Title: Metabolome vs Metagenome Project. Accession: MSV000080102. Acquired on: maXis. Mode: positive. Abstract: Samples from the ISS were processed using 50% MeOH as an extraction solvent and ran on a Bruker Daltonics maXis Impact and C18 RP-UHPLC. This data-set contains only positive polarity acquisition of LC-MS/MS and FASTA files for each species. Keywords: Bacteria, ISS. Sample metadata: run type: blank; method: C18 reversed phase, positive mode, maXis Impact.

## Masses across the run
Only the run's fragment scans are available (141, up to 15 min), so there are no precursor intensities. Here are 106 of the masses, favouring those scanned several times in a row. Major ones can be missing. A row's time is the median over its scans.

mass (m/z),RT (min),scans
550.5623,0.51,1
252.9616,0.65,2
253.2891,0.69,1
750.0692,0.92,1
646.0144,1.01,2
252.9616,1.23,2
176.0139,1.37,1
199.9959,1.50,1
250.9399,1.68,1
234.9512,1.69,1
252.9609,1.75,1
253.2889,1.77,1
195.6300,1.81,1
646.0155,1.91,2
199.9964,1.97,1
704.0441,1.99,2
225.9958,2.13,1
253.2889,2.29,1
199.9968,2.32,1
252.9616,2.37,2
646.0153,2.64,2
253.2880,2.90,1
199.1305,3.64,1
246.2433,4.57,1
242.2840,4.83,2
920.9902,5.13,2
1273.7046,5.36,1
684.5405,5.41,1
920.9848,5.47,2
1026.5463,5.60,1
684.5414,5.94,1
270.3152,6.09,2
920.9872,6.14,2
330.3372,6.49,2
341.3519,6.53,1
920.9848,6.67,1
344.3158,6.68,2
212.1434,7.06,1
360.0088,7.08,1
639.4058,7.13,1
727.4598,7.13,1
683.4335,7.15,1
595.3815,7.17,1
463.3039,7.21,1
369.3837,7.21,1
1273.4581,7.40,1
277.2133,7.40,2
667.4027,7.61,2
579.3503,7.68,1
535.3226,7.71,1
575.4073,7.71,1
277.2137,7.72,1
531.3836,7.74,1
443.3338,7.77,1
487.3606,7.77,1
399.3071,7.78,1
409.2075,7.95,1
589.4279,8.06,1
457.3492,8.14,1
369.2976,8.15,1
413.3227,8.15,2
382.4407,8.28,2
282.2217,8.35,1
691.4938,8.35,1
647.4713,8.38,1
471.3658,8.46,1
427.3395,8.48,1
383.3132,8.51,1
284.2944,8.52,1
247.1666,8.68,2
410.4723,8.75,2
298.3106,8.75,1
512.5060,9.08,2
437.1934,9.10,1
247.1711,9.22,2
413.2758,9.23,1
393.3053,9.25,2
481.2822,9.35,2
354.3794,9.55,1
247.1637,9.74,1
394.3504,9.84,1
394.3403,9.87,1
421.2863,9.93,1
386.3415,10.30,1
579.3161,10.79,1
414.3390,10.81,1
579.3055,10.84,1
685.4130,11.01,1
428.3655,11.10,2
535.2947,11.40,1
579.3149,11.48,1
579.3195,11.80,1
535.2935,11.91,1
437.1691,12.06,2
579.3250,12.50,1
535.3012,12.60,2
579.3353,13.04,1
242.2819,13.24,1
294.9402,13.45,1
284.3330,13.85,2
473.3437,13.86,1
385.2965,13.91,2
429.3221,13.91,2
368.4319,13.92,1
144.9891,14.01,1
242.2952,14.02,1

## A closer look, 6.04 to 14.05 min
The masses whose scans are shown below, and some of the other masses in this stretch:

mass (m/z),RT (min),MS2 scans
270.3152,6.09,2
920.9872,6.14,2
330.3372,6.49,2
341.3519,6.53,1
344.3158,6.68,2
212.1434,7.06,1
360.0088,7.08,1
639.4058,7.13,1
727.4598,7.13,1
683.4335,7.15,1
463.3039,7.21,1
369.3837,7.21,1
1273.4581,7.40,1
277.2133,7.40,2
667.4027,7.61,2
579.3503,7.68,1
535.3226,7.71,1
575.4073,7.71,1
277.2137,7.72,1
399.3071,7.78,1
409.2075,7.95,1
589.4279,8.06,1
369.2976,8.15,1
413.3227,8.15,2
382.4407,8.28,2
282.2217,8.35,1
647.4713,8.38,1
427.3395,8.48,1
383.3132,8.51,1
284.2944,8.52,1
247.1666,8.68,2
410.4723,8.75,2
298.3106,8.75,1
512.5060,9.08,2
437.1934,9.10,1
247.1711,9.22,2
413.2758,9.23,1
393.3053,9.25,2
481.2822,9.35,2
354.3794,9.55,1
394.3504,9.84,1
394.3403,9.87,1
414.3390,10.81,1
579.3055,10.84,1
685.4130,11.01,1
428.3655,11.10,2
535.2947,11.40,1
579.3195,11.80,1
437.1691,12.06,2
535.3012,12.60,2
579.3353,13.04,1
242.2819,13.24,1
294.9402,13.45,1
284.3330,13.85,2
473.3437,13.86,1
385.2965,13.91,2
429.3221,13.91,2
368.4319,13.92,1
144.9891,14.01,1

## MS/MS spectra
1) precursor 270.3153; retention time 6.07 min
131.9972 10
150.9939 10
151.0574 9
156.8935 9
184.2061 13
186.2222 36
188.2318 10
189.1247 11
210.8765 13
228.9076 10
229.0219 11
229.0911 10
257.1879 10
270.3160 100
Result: The ion is C18H40N+.

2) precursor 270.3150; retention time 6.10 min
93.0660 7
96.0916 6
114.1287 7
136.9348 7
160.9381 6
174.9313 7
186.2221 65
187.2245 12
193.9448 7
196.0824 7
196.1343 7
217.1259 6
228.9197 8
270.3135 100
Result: The ion is C18H40N+.

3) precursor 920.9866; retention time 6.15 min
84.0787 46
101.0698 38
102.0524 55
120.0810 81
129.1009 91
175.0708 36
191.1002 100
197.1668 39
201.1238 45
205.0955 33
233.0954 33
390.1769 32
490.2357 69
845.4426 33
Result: Low-mass fragments fit 120.0810 C8H10N+, 101.0698 C4H9N2O+. Often a marker: 120.0810 (phenylalanine immonium); isomers are possible. No confident formula. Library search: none.

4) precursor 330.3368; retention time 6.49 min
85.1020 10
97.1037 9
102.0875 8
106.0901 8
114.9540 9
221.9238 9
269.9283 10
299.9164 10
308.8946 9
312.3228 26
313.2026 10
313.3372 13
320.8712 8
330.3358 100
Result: Best ion formula, uncertain: C20H44NO2+.

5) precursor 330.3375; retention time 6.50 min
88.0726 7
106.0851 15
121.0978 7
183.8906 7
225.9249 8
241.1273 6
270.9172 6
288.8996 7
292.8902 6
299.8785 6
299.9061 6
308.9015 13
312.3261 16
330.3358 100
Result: Best ion formula, uncertain: C20H44NO2+.

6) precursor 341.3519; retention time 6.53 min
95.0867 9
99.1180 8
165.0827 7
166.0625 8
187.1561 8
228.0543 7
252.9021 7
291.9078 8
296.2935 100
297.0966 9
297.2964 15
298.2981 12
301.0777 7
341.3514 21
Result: Best ion formula, uncertain: C21H45N2O+. This spectrum alone may not be enough to confirm it.
Possible structures for C21H44N2O [M+H]+ (probability):
  N-[3-(dimethylamino)propyl]hexadecanamide, CCCCCCCCCCCCCCCC(=O)NCCCN(C)C: 0.28
  N-[2-(dimethylamino)ethyl]heptadecanamide, CCCCCCCCCCCCCCCCC(=O)NCCN(C)C: 0.03
  something else: 0.69
Fragment ions:
  m/z 296.2935 C19H38NO+ loss of C2H7N
  m/z 341.3514 precursor

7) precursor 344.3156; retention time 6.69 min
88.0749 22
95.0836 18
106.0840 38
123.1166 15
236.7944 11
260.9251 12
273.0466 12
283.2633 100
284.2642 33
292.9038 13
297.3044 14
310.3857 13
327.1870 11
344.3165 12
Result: The ion is C20H42NO3+. Much of the strong signal is not assigned to this ion.

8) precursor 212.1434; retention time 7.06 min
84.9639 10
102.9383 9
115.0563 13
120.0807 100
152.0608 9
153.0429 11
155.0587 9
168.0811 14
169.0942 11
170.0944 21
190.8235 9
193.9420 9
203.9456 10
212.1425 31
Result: C15H18N+; most likely C15H17N as [M+H]+. No structure assigned.
Fragment ions:
  m/z 120.0807 C8H10N+ loss of C7H8
  m/z 168.0811 C12H10N+ loss of C3H8
  m/z 212.1425 precursor

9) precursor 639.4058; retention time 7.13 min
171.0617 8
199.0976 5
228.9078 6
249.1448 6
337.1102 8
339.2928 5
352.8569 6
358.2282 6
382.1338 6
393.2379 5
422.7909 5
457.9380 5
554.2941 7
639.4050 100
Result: Best ion formula, uncertain: C33H60NaO10+. This ion alone may not settle the call.

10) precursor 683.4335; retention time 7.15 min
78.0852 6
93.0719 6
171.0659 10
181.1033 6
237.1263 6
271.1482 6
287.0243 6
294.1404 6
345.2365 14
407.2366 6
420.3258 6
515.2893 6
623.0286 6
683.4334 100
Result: Best ion formula, uncertain: C35H64NaO11+. This ion alone may not settle the call.

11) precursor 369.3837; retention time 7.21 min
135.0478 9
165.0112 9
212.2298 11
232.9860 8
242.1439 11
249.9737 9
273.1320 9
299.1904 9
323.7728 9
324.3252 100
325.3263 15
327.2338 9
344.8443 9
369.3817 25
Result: Best ion formula, uncertain: C23H49N2O+.
Possible structures for C23H48N2O [M+H]+ (probability):
  Stearamidopropyl dimethylamine, CCCCCCCCCCCCCCCCCC(=O)NCCCN(C)C: 0.32
  N-[3-(dimethylamino)propyl]-16-methylheptadecanamide, CC(C)CCCCCCCCCCCCCCC(=O)NCCCN(C)C: 0.23
  N-[1-(dimethylamino)propan-2-yl]octadecanamide, CCCCCCCCCCCCCCCCCC(=O)NC(C)CN(C)C: 0.03
  something else: 0.42
Fragment ions:
  m/z 324.3252 C21H42NO+ loss of C2H7N
  m/z 369.3817 precursor

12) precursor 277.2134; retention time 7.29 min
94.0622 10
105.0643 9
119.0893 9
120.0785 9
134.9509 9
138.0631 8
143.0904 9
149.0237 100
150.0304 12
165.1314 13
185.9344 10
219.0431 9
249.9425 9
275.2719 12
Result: No confident formula. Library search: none.

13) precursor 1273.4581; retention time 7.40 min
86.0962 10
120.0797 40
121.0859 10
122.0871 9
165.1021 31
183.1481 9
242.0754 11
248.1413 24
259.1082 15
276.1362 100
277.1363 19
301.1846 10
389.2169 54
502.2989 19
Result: Low-mass fragments fit 86.0962 C5H12N+. No confident formula. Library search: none.

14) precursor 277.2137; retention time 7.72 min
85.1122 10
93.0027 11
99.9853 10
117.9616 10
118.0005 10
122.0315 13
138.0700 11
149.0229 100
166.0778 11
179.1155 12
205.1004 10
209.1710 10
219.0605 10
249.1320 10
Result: Best ion formula, uncertain: C16H30NaO2+. This ion alone may not settle the call. Much of the strong signal is not assigned to this ion.

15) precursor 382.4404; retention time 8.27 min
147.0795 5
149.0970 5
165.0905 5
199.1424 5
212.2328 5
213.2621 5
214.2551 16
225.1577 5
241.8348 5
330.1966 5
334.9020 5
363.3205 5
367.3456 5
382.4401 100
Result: Best ion formula, uncertain: C26H56N+. A better scan would help confirm this.

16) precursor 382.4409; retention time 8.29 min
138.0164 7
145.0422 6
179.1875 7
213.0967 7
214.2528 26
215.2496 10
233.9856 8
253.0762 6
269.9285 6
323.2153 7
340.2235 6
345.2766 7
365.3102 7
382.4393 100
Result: Best ion formula, uncertain: C26H56N+.

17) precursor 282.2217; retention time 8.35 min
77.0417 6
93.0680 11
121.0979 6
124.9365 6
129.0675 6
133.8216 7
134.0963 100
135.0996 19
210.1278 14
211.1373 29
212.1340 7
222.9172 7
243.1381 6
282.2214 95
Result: C20H28N+; most likely C20H27N as [M+H]+. No structure assigned.
Fragment ions:
  m/z 134.0963 C9H12N+ loss of C11H16
  m/z 210.1278 C15H16N+ loss of C5H12
  m/z 282.2214 precursor

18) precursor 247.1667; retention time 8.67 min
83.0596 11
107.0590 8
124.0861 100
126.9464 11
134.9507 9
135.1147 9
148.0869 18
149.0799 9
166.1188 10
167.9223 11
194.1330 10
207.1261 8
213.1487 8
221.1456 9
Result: Best ion formula, uncertain: C12H19N6+.
Fragment ions:
  m/z 83.0596 C4H7N2+ loss of C8H12N4
  m/z 124.0861 C6H10N3+ loss of C6H9N3
  m/z 148.0869 C8H10N3+ loss of C4H9N3

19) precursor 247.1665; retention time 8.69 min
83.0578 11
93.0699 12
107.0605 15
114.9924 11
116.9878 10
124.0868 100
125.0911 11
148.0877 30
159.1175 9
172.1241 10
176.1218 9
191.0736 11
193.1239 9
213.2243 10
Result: Best ion formula, uncertain: C12H19N6+. A better scan would help confirm this.
Fragment ions:
  m/z 93.0699 C7H9+ loss of C5H10N6
  m/z 107.0605 C6H7N2+ loss of C6H12N4
  m/z 124.0868 C6H10N3+ loss of C6H9N3
  m/z 148.0877 C8H10N3+ loss of C4H9N3

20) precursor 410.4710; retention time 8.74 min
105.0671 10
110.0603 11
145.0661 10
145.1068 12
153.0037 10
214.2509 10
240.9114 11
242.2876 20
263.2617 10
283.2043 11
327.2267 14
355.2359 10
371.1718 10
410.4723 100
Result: Best ion formula, uncertain: C28H60N+. A better scan would help confirm this.

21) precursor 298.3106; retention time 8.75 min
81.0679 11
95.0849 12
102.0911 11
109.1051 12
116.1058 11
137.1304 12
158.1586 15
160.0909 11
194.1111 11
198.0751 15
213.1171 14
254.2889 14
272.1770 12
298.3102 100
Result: Best ion formula, uncertain: C19H40NO+.

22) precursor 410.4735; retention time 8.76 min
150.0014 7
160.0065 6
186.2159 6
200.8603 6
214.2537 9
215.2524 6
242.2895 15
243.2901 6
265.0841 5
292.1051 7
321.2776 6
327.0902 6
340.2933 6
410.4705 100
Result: Best ion formula, uncertain: C28H60N+. A better scan would help confirm this.

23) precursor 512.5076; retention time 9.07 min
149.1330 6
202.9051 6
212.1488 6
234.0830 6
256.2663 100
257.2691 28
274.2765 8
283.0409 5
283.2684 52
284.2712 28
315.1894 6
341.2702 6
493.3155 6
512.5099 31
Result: Low-mass fragments fit 149.1330 C11H17+. No confident formula. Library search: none.

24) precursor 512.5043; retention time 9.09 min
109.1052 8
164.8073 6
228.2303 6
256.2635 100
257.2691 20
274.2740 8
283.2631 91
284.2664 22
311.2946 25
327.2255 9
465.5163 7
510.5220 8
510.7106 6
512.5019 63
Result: The ion is C32H66NO3+. A better scan would help confirm this.
Fragment ions:
  m/z 256.2635 C16H34NO+
  m/z 274.2740 C16H36NO2+
  m/z 283.2631 C18H35O2+
  m/z 311.2946 C20H39O2+
  m/z 512.5019 precursor

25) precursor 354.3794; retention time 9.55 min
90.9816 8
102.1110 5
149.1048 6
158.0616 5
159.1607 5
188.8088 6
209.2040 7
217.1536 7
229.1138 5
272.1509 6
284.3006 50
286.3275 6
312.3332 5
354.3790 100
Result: Losses from the precursor: C3H6 to 312.3332. No confident formula. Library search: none.

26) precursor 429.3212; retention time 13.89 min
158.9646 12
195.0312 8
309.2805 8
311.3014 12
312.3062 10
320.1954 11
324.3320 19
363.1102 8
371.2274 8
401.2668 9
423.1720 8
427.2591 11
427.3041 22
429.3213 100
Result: Best ion formula, uncertain: C24H45O6+.

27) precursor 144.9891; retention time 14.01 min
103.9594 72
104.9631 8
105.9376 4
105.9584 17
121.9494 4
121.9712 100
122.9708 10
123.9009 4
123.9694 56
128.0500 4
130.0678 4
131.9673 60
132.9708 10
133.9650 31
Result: Reads as inorganic or metal-containing ion.

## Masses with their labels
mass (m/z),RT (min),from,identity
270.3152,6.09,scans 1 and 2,probably C18H40N+
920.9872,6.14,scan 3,not assigned
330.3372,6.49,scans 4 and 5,tentatively C20H44NO2+
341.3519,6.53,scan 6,tentatively C21H45N2O+
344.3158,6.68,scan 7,probably C20H42NO3+ (the spectrum may be mixed)
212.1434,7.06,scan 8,probably C15H17N [M+H]+
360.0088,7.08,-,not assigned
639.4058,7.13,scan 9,tentatively C33H60NaO10+
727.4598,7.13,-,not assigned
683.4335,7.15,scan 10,tentatively C35H64NaO11+
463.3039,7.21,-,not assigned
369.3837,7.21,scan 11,tentatively C23H49N2O+
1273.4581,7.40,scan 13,not assigned
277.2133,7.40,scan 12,not assigned
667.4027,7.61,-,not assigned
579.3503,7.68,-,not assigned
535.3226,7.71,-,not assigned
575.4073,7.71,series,"likely an ethoxylated polymer, one of a series with steps of C2H4O"
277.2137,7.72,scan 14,tentatively C16H30NaO2+ (the spectrum may be mixed)
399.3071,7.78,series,"likely an ethoxylated polymer, one of a series with steps of C2H4O"
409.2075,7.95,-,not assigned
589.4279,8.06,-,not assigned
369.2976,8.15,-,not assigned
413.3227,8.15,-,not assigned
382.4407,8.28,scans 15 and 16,tentatively C26H56N+
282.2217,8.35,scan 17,probably C20H27N [M+H]+
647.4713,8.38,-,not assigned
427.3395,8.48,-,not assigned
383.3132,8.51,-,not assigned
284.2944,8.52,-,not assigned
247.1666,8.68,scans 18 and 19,tentatively C12H19N6+
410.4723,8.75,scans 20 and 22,tentatively C28H60N+
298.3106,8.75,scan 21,tentatively C19H40NO+
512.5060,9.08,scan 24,probably C32H66NO3+
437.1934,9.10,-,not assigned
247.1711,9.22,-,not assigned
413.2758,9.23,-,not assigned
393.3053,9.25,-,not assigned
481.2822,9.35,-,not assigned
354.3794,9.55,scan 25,not assigned
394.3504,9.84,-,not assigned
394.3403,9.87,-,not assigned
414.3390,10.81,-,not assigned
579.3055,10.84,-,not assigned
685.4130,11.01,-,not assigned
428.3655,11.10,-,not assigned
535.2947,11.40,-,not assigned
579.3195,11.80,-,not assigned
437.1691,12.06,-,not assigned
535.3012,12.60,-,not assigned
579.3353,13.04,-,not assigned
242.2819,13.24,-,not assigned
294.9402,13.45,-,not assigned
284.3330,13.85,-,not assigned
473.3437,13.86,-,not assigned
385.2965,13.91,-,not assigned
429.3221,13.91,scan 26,tentatively C24H45O6+
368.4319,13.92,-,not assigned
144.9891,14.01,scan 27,probably an inorganic or metal-containing ion